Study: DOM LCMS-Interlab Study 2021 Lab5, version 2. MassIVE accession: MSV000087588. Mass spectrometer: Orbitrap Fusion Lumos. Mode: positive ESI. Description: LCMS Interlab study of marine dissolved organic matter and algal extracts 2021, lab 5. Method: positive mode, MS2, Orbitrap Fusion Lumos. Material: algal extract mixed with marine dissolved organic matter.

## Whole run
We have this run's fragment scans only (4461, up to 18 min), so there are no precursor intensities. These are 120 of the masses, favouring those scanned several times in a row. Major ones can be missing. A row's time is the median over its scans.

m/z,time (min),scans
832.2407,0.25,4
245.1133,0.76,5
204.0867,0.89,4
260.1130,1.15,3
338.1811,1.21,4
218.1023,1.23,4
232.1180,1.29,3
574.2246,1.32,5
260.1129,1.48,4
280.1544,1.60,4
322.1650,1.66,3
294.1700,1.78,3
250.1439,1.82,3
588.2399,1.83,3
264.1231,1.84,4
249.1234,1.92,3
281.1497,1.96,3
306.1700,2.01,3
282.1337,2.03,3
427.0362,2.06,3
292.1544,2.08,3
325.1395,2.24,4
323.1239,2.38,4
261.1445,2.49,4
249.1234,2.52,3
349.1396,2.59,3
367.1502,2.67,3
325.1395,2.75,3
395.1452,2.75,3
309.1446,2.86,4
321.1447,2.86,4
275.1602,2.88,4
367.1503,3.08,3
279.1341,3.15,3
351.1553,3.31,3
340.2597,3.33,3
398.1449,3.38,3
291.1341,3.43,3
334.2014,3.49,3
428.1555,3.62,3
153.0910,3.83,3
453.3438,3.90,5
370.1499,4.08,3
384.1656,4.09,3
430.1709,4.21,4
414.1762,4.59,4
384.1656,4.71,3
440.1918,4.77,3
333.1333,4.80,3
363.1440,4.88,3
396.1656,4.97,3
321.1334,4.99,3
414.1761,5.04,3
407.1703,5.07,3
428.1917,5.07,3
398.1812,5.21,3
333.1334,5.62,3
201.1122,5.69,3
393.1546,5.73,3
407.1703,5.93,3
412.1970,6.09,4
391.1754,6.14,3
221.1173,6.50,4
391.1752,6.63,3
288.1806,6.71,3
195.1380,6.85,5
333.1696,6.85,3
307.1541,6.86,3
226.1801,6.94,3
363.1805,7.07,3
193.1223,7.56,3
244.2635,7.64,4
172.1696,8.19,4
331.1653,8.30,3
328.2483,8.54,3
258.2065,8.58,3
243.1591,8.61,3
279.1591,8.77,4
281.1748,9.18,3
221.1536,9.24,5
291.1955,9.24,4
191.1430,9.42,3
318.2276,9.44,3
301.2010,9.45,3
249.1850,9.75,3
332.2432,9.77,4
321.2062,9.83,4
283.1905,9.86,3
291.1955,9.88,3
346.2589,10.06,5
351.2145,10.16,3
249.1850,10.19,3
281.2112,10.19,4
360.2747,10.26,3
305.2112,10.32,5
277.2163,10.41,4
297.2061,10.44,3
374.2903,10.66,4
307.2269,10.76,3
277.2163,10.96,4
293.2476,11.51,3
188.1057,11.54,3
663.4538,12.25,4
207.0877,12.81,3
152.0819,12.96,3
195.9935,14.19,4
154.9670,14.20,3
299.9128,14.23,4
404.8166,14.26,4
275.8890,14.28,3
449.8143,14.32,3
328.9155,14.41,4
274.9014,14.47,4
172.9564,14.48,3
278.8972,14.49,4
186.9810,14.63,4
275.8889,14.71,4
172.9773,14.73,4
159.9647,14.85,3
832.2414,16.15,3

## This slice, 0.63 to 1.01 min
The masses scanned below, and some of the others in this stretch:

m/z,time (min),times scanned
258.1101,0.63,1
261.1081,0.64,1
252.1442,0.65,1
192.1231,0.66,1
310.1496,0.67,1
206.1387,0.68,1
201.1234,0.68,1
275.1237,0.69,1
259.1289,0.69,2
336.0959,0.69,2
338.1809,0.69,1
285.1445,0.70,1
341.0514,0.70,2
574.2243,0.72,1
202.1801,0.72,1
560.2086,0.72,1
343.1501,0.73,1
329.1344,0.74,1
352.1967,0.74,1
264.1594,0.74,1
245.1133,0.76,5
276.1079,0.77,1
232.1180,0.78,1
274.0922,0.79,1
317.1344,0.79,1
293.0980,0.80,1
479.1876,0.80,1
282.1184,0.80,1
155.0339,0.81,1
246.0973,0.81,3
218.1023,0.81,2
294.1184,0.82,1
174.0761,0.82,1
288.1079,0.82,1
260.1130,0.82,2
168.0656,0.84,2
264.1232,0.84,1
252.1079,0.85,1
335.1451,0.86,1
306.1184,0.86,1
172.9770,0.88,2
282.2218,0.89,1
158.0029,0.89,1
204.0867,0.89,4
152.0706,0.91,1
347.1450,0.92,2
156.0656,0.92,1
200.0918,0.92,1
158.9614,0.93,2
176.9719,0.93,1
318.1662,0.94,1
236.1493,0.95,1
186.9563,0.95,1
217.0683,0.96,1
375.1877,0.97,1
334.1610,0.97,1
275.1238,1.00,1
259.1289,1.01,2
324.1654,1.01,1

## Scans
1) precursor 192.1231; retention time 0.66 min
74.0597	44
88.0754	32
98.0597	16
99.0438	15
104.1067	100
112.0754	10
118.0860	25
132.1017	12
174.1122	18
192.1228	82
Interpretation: The ion is C8H18NO4+. Confidence 0.99.
Peak formulas, by exact mass:
  192.1228: C8H18NO4+ (precursor)
  174.1122: C8H16NO3+ (H2O lost)
  132.1017: C6H14NO2+ (C2H4O2 lost)
  118.0860: C5H12NO2+ (C3H6O2 lost)
  112.0754: C6H10NO+
  104.1067: C5H14NO+ (C3H4O3 lost)
  99.0438: C5H7O2+
  98.0597: C5H8NO+
  88.0754: C4H10NO+
  74.0597: C3H8NO+

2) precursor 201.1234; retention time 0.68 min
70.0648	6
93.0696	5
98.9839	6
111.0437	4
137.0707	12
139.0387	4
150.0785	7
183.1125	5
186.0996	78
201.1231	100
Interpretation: The ion is C9H17N2O3+. Confidence 1.00.
Peak formulas, by exact mass:
  201.1231: C9H17N2O3+ (precursor)
  183.1125: C9H15N2O2+ (H2O lost)
  137.0707: C7H9N2O+
  111.0437: C6H7O2+ (C3H10N2O lost)
  93.0696: C7H9+
  70.0648: C4H8N+

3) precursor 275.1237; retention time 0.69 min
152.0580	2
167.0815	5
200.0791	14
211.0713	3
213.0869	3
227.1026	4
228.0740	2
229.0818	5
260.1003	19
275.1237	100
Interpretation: Ion C11H19N2O6+, likely [M+H]+ of C11H18N2O6; structure open. Confidence 0.99.
Peak formulas, by exact mass:
  275.1237: C11H19N2O6+ (precursor)
  260.1003: C10H16N2O6+•
  229.0818: C9H13N2O5+ (C2H6O lost)
  228.0740: C9H12N2O5+•
  227.1026: C10H15N2O4+ (CH4O2 lost)
  213.0869: C9H13N2O4+ (C2H6O2 lost)
  211.0713: C9H11N2O4+
  200.0791: C8H12N2O4+•
  167.0815: C8H11N2O2+
  152.0580: C7H8N2O2+•

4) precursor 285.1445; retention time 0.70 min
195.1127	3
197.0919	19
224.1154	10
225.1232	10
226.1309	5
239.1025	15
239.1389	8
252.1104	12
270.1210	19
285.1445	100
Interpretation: Likely Palythene, CC=CNC1=C(OC)C(=NCC(=O)O)CC(O)(CO)C1 (C13H20N2O5, [M+H]+). Confidence 0.76. Class: Carboxylic acids and derivatives.
Peak formulas, by exact mass:
  285.1445: C13H21N2O5+ (precursor)
  270.1210: C12H18N2O5+•
  252.1104: C12H16N2O4+•
  239.1389: C12H19N2O3+ (CH2O2 lost)
  239.1025: C11H15N2O4+ (C2H6O lost)
  226.1309: C11H18N2O3+•
  225.1232: C11H17N2O3+ (C2H4O2 lost)
  224.1154: C11H16N2O3+•
  197.0919: C9H13N2O3+ (C4H8O2 lost)
  195.1127: C10H15N2O2+ (C3H6O3 lost)
Candidates for C13H20N2O5 [M+H]+, with the chance of each:
  Palythene, CC=CNC1=C(OC)C(=NCC(=O)O)CC(O)(CO)C1 76%
  something else 24%

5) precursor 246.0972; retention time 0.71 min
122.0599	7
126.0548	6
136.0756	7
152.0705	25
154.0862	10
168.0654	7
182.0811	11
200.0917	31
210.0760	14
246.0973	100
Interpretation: The ion is C10H16NO6+. Confidence 1.00. Class: Carboxylic acids and derivatives.
Peak formulas, by exact mass:
  246.0973: C10H16NO6+ (precursor)
  210.0760: C10H12NO4+ (2 H2O lost)
  200.0917: C9H14NO4+ (CH2O2 lost)
  182.0811: C9H12NO3+ (CH2O2 + H2O lost)
  168.0654: C8H10NO3+ (C2H6O3 lost)
  154.0862: C8H12NO2+ (C2H4O4 lost)
  152.0705: C8H10NO2+ (C2H6O4 lost)
  136.0756: C8H10NO+
  126.0548: C6H8NO2+
  122.0599: C7H8NO+

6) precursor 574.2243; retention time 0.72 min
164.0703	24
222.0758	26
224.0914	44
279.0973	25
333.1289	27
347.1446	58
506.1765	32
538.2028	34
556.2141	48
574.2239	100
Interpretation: Losses from the precursor: 2 H2O to 538.2028. Ranked ion formulas (unconfirmed): C24H36N3O13+ 0.54. If right, neutral C24H35N3O13, [M+H]+. Assuming C24H36N3O13+: peaks explained: 556.2141 C24H34N3O12+, 538.2028 C24H32N3O11+, 506.1765 C23H28N3O10+, 347.1446 C14H23N2O8+, 333.1289 C13H21N2O8+, 279.0973 C13H15N2O5+, 224.0914 C11H14NO4+, 222.0758 C11H12NO4+, 164.0703 C9H10NO2+.

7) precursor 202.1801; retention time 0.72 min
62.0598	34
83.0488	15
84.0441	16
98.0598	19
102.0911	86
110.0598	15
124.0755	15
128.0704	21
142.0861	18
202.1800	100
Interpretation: [M+H]+ of C11H23NO2; a weak lead is 4-Hydroxy-1-(2-hydroxyethyl)-2,2,6,6-tetramethylpiperidine, CC1(C)CC(O)CC(C)(C)N1CCO or something close to it. Confidence 0.69.
Peak formulas, by exact mass:
  202.1800: C11H24NO2+ (precursor)
  102.0911: C5H12NO+
  98.0598: C5H8NO+
  84.0441: C4H6NO+
  83.0488: C5H7O+
  62.0598: C2H8NO+
Candidates for C11H23NO2 [M+H]+, with the chance of each:
  4-Hydroxy-1-(2-hydroxyethyl)-2,2,6,6-tetramethylpiperidine, CC1(C)CC(O)CC(C)(C)N1CCO 22%
  something else 78%

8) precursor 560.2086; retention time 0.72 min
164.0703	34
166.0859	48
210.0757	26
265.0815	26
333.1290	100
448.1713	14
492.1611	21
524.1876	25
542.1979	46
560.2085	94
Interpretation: Losses from the precursor: H2O to 542.1979, 2 H2O to 524.1876. Ranked ion formulas (unconfirmed): C23H34N3O13+ 0.54. If right, neutral C23H33N3O13, [M+H]+. Assuming C23H34N3O13+: assigned ions: 542.1979 C23H32N3O12+, 524.1876 C23H30N3O11+, 492.1611 C22H26N3O10+, 448.1713 C21H26N3O8+, 333.1290 C13H21N2O8+, 265.0815 C12H13N2O5+, 210.0757 C10H12NO4+, 166.0859 C9H12NO2+, 164.0703 C9H10NO2+.

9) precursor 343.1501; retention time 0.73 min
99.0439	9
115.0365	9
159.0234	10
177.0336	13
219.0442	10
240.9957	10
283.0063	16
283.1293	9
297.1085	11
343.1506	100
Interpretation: Tentative composition C15H23N2O7+. Another ion of the same compound would help confirm this. Confidence 0.61.
Peak formulas, by exact mass:
  343.1506: C15H23N2O7+ (precursor)
  297.1085: C13H17N2O6+ (C2H6O lost)
  283.1293: C13H19N2O5+ (C2H4O2 lost)
  99.0439: C5H7O2+

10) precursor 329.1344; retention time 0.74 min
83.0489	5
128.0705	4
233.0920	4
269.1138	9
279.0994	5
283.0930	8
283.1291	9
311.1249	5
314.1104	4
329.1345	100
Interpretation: Ion C14H21N2O7+, likely [M+H]+ of C14H20N2O7; structure open. Confidence 0.85. Class: Carboxylic acids and derivatives.
Peak formulas, by exact mass:
  329.1345: C14H21N2O7+ (precursor)
  314.1104: C13H18N2O7+•
  283.1291: C13H19N2O5+ (CH2O2 lost)
  283.0930: C12H15N2O6+ (C2H6O lost)
  269.1138: C12H17N2O5+ (C2H4O2 lost)
  233.0920: C12H13N2O3+
  128.0705: C6H10NO2+
  83.0489: C5H7O+
Candidates for C14H20N2O7 [M+H]+, with the chance of each:
  CC=C(NC1=C(OC)C(=NCC(=O)O)CC(O)(CO)C1)C(=O)O 20%
  COC1=C(NCC(=O)O)CC(=CO)C=C1NC(C(=O)O)C(C)O 6%
  something else 74%

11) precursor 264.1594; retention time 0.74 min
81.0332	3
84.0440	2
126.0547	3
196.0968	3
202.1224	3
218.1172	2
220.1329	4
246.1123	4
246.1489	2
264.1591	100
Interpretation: Ion C15H22NO3+, likely [M+H]+ of C15H21NO3; structure open. Confidence 0.73.
Peak formulas, by exact mass:
  264.1591: C15H22NO3+ (precursor)
  246.1489: C15H20NO2+ (H2O lost)
  220.1329: C13H18NO2+ (C2H4O lost)
  218.1172: C13H16NO2+ (C2H6O lost)
  202.1224: C13H16NO+ (C2H6O2 lost)
  196.0968: C10H14NO3+ (C5H8 lost)
  126.0547: C6H8NO2+
  84.0440: C4H6NO+
  81.0332: C5H5O+

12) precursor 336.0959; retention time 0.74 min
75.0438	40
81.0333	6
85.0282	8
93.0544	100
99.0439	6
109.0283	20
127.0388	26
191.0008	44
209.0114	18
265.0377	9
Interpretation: [M+NH4]+ of C9H18O10S; a weak lead is O=S(=O)(O)CC1OC(OCC(O)CO)C(O)C(O)C1O or something close to it. Confidence 0.68. Class: Glycerolipids.
Peak formulas, by exact mass:
  265.0377: C9H13O7S+
  209.0114: C6H9O6S+
  191.0008: C6H7O5S+
  127.0388: C6H7O3+
  109.0283: C6H5O2+
  99.0439: C5H7O2+
  93.0544: C3H9O3+
  85.0282: C4H5O2+
  81.0333: C5H5O+
  75.0438: C3H7O2+

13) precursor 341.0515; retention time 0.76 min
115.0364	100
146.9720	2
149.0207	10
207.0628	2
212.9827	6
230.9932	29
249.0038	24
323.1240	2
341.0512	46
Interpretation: Appears at about the same time as scan 12, and the two masses fit one molecule, C9H18O10S, as [M+NH4]+ there and [M+Na]+ here. Likely O=S(=O)(O)CC1OC(OCC(O)CO)C(O)C(O)C1O or a close isomer (C9H18O10S, [M+Na]+). Confidence 0.71. Class: Glycerolipids.
Peak formulas, by exact mass:
  341.0512: C9H18NaO10S+ (precursor)
  249.0038: C6H10NaO7S+ (C3H8O3 lost)
  115.0364: C3H8NaO3+

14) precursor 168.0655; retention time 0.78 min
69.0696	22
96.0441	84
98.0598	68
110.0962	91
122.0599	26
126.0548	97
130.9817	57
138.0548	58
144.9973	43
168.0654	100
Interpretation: The ion is C8H10NO3+. May be an in-source fragment. Confidence 1.00.
Peak formulas, by exact mass:
  168.0654: C8H10NO3+ (precursor)
  138.0548: C7H8NO2+ (CH2O lost)
  126.0548: C6H8NO2+ (C2H2O lost)
  122.0599: C7H8NO+ (CH2O2 lost)
  98.0598: C5H8NO+ (C3H2O2 lost)
  96.0441: C5H6NO+ (C3H4O2 lost)
  69.0696: C5H9+ (C3HNO3 lost)

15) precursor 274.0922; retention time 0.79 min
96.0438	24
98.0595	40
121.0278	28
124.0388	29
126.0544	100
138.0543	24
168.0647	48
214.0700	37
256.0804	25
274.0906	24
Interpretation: The ion is C11H16NO7+. Confidence 1.00.
Peak formulas, by exact mass:
  274.0906: C11H16NO7+ (precursor)
  256.0804: C11H14NO6+ (H2O lost)
  214.0700: C9H12NO5+ (C2H4O2 lost)
  168.0647: C8H10NO3+
  138.0543: C7H8NO2+
  126.0544: C6H8NO2+
  124.0388: C6H6NO2+
  121.0278: C7H5O2+
  98.0595: C5H8NO+
  96.0438: C5H6NO+

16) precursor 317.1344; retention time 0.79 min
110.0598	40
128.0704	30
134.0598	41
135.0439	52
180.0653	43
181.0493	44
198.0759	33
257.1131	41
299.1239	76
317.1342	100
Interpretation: The ion is C13H21N2O7+. Confidence 1.00.
Peak formulas, by exact mass:
  317.1342: C13H21N2O7+ (precursor)
  299.1239: C13H19N2O6+ (H2O lost)
  257.1131: C11H17N2O5+ (C2H4O2 lost)
  198.0759: C9H12NO4+
  181.0493: C9H9O4+
  180.0653: C9H10NO3+
  135.0439: C8H7O2+
  134.0598: C8H8NO+
  128.0704: C6H10NO2+
  110.0598: C6H8NO+

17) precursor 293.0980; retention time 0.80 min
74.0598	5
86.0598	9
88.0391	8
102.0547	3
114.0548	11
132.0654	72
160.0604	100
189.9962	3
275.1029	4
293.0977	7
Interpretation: EDTA, C10H16N2O8, [M+H]+, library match (level 2). SMILES O=C(O)CN(CCN(CC(=O)O)CC(=O)O)CC(=O)O. Class: Organic acids and derivatives > Carboxylic acids and derivatives.
Peak formulas, by exact mass:
  293.0977: C10H17N2O8+ (precursor)
  160.0604: C6H10NO4+
  132.0654: C5H10NO3+
  114.0548: C5H8NO2+
  102.0547: C4H8NO2+
  88.0391: C3H6NO2+
  86.0598: C4H8NO+
  74.0598: C3H8NO+

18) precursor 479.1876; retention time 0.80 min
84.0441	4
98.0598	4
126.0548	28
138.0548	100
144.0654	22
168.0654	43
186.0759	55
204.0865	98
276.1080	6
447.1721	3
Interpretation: Likely (NAG)(NAM)-None, CC(=O)NC1C(OC2C(CO)OC(O)C(NC(C)=O)C2OC(C)C(=O)O)OC(CO)C(O)C1O or a close isomer (C19H32N2O13, [M+H-H2O]+). Confidence 0.82. Class: Organooxygen compounds.
Peak formulas, by exact mass:
  276.1080: C11H18NO7+
  204.0865: C8H14NO5+
  186.0759: C8H12NO4+
  168.0654: C8H10NO3+
  144.0654: C6H10NO3+
  138.0548: C7H8NO2+
  126.0548: C6H8NO2+
  98.0598: C5H8NO+
  84.0441: C4H6NO+
Candidates, with the chance of each:
  (NAG)(NAM)-None, CC(=O)NC1C(OC2C(CO)OC(O)C(NC(C)=O)C2OC(C)C(=O)O)OC(CO)C(O)C1O as [M+H-H2O]+ 48%
  (NAG)(anNAM)-None, CC(=O)NC1C(OC2C3COC(O3)C(NC(C)=O)C2OC(C)C(=O)O)OC(CO)C(O)C1O as [M+H]+ 7%
  beta-MurNAc-(1->4)-GlcpNAc, CC(=O)NC1C(O)OC(CO)C(OC2OC(CO)C(O)C(OC(C)C(=O)O)C2NC(C)=O)C1O as [M+H-H2O]+ 7%
  CC(=O)NC1C(OC(=O)C(C)OC2C(O)C(CO)OC(O)C2NC(C)=O)OC(CO)C(O)C1O as [M+H-H2O]+ 3%
  something else 35%

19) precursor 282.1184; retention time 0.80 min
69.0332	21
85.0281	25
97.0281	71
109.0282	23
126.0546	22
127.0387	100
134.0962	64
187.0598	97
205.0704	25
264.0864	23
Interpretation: The ion is C10H20NO8+. Confidence 0.99.
Peak formulas, by exact mass:
  205.0704: C8H13O6+ (C2H7NO2 lost)
  187.0598: C8H11O5+
  127.0387: C6H7O3+
  109.0282: C6H5O2+
  97.0281: C5H5O2+
  85.0281: C4H5O2+
  69.0332: C4H5O+

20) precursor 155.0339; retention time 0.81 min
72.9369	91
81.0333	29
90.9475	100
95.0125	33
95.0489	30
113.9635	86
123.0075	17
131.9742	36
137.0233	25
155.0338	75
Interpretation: The ion is C7H7O4+. A better scan would help confirm this. Some main peaks are unassigned, so the spectrum may be mixed.

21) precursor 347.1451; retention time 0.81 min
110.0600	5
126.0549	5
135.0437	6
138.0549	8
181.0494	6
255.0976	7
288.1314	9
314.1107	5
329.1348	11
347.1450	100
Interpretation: Ion C14H23N2O8+, likely [M+H]+ of C14H22N2O8; structure open. Confidence 0.83.
Peak formulas, by exact mass:
  347.1450: C14H23N2O8+ (precursor)
  329.1348: C14H21N2O7+ (H2O lost)
  314.1107: C13H18N2O7+•
  288.1314: C12H20N2O6+•
  255.0976: C11H15N2O5+ (C3H8O3 lost)
  181.0494: C9H9O4+
  138.0549: C7H8NO2+
  135.0437: C8H7O2+
  126.0549: C6H8NO2+
  110.0600: C6H8NO+

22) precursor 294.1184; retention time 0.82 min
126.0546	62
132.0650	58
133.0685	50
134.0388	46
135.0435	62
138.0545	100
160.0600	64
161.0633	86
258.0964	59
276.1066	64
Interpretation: Ion C11H20NO8+, likely [M+H]+ of C11H19NO8; structure open. Confidence 0.97.
Peak formulas, by exact mass:
  276.1066: C11H18NO7+ (H2O lost)
  258.0964: C11H16NO6+ (2 H2O lost)
  160.0600: C6H10NO4+
  138.0545: C7H8NO2+
  135.0435: C8H7O2+
  132.0650: C5H10NO3+
  126.0546: C6H8NO2+

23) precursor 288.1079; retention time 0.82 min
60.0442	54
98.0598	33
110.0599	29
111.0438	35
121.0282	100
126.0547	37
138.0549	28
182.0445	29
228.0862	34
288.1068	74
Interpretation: The ion is C12H18NO7+. Confidence 1.00.
Peak formulas, by exact mass:
  288.1068: C12H18NO7+ (precursor)
  228.0862: C10H14NO5+ (C2H4O2 lost)
  182.0445: C8H8NO4+
  138.0549: C7H8NO2+
  126.0547: C6H8NO2+
  121.0282: C7H5O2+
  111.0438: C6H7O2+
  110.0599: C6H8NO+
  98.0598: C5H8NO+
  60.0442: C2H6NO+

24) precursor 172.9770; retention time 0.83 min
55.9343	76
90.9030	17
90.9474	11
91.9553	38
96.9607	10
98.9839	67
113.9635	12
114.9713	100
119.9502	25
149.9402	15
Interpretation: Likely inorganic or metal-containing ion. Confidence 0.80.

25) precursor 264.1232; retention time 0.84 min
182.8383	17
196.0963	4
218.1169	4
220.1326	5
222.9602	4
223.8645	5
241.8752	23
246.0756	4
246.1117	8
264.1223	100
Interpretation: Tentative composition C14H18NO4+.

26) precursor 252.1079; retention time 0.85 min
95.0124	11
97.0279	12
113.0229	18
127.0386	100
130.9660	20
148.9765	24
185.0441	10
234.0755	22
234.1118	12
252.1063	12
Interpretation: Ion C9H18NO7+, likely [M+NH4]+ of C9H14O7; structure open. Confidence 0.86.
Peak formulas, by exact mass:
  252.1063: C9H18NO7+ (precursor)
  185.0441: C8H9O5+
  127.0386: C6H7O3+
  113.0229: C5H5O3+
  97.0279: C5H5O2+
  95.0124: C5H3O2+

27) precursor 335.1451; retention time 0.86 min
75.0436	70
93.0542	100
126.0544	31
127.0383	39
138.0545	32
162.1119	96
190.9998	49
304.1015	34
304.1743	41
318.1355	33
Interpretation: The ion is C13H23N2O8+. Another ion of the same compound would help confirm this. Confidence 0.94.
Peak formulas, by exact mass:
  304.1015: C12H18NO8+ (CH5N lost)
  162.1119: C7H16NO3+
  138.0545: C7H8NO2+
  127.0383: C6H7O3+
  126.0544: C6H8NO2+
  93.0542: C3H9O3+
  75.0436: C3H7O2+

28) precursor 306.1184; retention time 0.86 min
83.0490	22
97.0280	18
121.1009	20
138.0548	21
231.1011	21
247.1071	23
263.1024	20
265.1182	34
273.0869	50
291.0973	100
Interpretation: Tentative composition C12H20NO8+. A better scan would help confirm this.

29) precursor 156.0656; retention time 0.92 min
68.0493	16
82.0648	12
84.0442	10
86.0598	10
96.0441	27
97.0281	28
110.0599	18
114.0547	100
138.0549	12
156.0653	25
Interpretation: The ion is C7H10NO3+. Confidence 0.99.
Peak formulas, by exact mass:
  156.0653: C7H10NO3+ (precursor)
  138.0549: C7H8NO2+ (H2O lost)
  114.0547: C5H8NO2+ (C2H2O lost)
  110.0599: C6H8NO+ (CH2O2 lost)
  97.0281: C5H5O2+ (C2H5NO lost)
  96.0441: C5H6NO+ (C2H4O2 lost)
  86.0598: C4H8NO+ (C3H2O2 lost)
  84.0442: C4H6NO+ (C3H4O2 lost)
  82.0648: C5H8N+ (C2H2O3 lost)
  68.0493: C4H6N+ (C3H4O3 lost)

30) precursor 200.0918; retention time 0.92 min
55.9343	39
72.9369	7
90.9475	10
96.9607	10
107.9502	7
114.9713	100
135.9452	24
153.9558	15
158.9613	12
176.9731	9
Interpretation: The ion is C9H14NO4+. A better scan would help confirm this. Some main peaks are unassigned, so the spectrum may be mixed.

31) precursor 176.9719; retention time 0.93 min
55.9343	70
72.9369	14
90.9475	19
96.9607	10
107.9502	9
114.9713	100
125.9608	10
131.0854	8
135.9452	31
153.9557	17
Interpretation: Likely inorganic or metal-containing ion. Confidence 0.80.

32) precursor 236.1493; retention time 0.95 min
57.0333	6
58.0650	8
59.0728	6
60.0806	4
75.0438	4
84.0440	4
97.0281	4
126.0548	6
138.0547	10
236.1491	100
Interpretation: The ion is C10H22NO5+. Confidence 0.96.
Peak formulas, by exact mass:
  236.1491: C10H22NO5+ (precursor)
  138.0547: C7H8NO2+
  126.0548: C6H8NO2+
  97.0281: C5H5O2+
  84.0440: C4H6NO+
  75.0438: C3H7O2+
  60.0806: C3H10N+
  58.0650: C3H8N+
  57.0333: C3H5O+

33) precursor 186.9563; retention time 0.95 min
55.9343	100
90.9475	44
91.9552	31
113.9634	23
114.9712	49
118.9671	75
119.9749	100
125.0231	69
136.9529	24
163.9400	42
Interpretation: Likely inorganic or metal-containing ion. Confidence 0.80.

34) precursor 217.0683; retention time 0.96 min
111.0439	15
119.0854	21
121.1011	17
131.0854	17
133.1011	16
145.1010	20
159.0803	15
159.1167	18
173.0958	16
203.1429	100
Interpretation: Tentative composition C7H14NaO6+. A better scan would help confirm this. Some main peaks are unassigned, so the spectrum may be mixed.

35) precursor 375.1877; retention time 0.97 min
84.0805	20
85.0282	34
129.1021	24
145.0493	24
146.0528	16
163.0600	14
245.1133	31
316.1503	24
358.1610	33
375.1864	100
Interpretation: Losses from the precursor: NH3 to 358.1610. Ranked ion formulas (unconfirmed): C15H27N4O7+ 0.95. If right, neutral C15H26N4O7, [M+H]+. Assuming C15H27N4O7+: peaks explained: 358.1610 C15H24N3O7+, 316.1503 C13H22N3O6+, 245.1133 C10H17N2O5+, 163.0600 C6H11O5+, 145.0493 C6H9O4+, 129.1021 C6H13N2O+, 85.0282 C4H5O2+, 84.0805 C5H10N+.

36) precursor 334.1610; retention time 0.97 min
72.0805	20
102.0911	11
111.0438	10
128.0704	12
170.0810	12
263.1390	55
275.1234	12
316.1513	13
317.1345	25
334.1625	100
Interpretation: Losses from the precursor: NH3 to 317.1345. Small ions: 170.0810 C8H12NO3+, 128.0704 C6H10NO2+, 111.0438 C6H7O2+, 102.0911 C5H12NO+, 72.0805 C4H10N+.

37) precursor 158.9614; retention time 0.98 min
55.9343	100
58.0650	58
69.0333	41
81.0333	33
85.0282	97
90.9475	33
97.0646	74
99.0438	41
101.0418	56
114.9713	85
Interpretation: Likely salt cluster ion. A better scan would help confirm this. Confidence 0.78.

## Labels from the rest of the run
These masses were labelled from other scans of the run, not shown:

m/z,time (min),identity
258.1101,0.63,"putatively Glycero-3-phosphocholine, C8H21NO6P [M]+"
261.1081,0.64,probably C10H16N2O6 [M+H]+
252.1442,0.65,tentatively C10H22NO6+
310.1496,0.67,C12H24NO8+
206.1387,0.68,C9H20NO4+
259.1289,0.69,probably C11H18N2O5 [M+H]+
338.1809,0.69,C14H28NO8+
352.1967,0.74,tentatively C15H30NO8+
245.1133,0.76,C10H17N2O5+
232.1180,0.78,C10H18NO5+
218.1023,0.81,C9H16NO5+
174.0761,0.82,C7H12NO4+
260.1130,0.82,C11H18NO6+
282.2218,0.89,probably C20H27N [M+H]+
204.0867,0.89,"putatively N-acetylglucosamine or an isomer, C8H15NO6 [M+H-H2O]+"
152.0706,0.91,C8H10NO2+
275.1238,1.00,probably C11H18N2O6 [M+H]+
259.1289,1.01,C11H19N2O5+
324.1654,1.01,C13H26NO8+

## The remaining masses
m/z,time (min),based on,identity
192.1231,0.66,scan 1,C8H18NO4+
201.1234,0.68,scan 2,C9H17N2O3+
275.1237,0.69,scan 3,probably C11H18N2O6 [M+H]+
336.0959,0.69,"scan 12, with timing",probably [M+NH4]+ of the molecule that gives 341.0514 (likely O=S(=O)(O)CC1OC(OCC(O)CO)C(O)C(O)C1O or an isomer)
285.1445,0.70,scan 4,"likely Palythene, C13H20N2O5 [M+H]+"
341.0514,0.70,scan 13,"likely O=S(=O)(O)CC1OC(OCC(O)CO)C(O)C(O)C1O or an isomer, C9H18O10S [M+Na]+"
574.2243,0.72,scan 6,unknown
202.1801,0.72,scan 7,"tentatively 4-Hydroxy-1-(2-hydroxyethyl)-2,2,6,6-tetramethylpiperidine or an isomer, C11H23NO2 [M+H]+, usually a lab contaminant"
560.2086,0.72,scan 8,unknown
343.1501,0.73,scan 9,tentatively C15H23N2O7+
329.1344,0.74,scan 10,probably C14H20N2O7 [M+H]+
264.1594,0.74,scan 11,probably C15H21NO3 [M+H]+
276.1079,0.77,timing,probably [M+H-H2O]+ of the molecule that gives 294.1184 (C11H19NO8)
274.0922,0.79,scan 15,C11H16NO7+
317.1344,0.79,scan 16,C13H21N2O7+
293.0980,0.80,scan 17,"putatively EDTA, C10H16N2O8 [M+H]+, usually a lab contaminant"
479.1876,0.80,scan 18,"likely (NAG)(NAM)-None or an isomer, C19H32N2O13 [M+H-H2O]+"
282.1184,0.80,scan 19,C10H20NO8+
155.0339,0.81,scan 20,probably C7H7O4+ (the spectrum may be mixed)
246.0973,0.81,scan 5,C10H16NO6+
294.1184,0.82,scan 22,probably C11H19NO8 [M+H]+
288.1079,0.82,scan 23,C12H18NO7+
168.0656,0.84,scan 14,C8H10NO3+
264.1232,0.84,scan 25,tentatively C14H18NO4+
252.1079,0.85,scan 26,probably C9H14O7 [M+NH4]+
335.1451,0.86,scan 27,probably C13H23N2O8+
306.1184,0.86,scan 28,tentatively C12H20NO8+
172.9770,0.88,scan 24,probably an inorganic or metal-containing ion
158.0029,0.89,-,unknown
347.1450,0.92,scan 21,probably C14H22N2O8 [M+H]+
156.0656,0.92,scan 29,C7H10NO3+
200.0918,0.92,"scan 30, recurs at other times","probably C9H14NO4+ (the spectrum may be mixed) (perhaps background, or a peak's tail)"
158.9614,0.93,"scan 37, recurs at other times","probably a salt cluster ion (perhaps background, or a peak's tail)"
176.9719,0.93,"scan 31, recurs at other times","probably an inorganic or metal-containing ion (perhaps background, or a peak's tail)"
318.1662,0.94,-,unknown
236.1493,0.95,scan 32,C10H22NO5+
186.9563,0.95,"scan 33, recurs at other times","probably an inorganic or metal-containing ion (perhaps background, or a peak's tail)"
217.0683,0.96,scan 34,tentatively C7H14NaO6+ (the spectrum may be mixed)
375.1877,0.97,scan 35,unknown
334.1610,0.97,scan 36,unknown

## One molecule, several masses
- At 0.70 min, 2 masses probably come from one molecule, likely O=S(=O)(O)CC1OC(OCC(O)CO)C(O)C(O)C1O or an isomer (C9H18O10S): 341.0514 [M+Na]+ and 336.0959 [M+NH4]+.
- At 0.82 min, 2 masses probably come from one molecule, C11H19NO8: 294.1184 [M+H]+ and 276.1079 [M+H-H2O]+.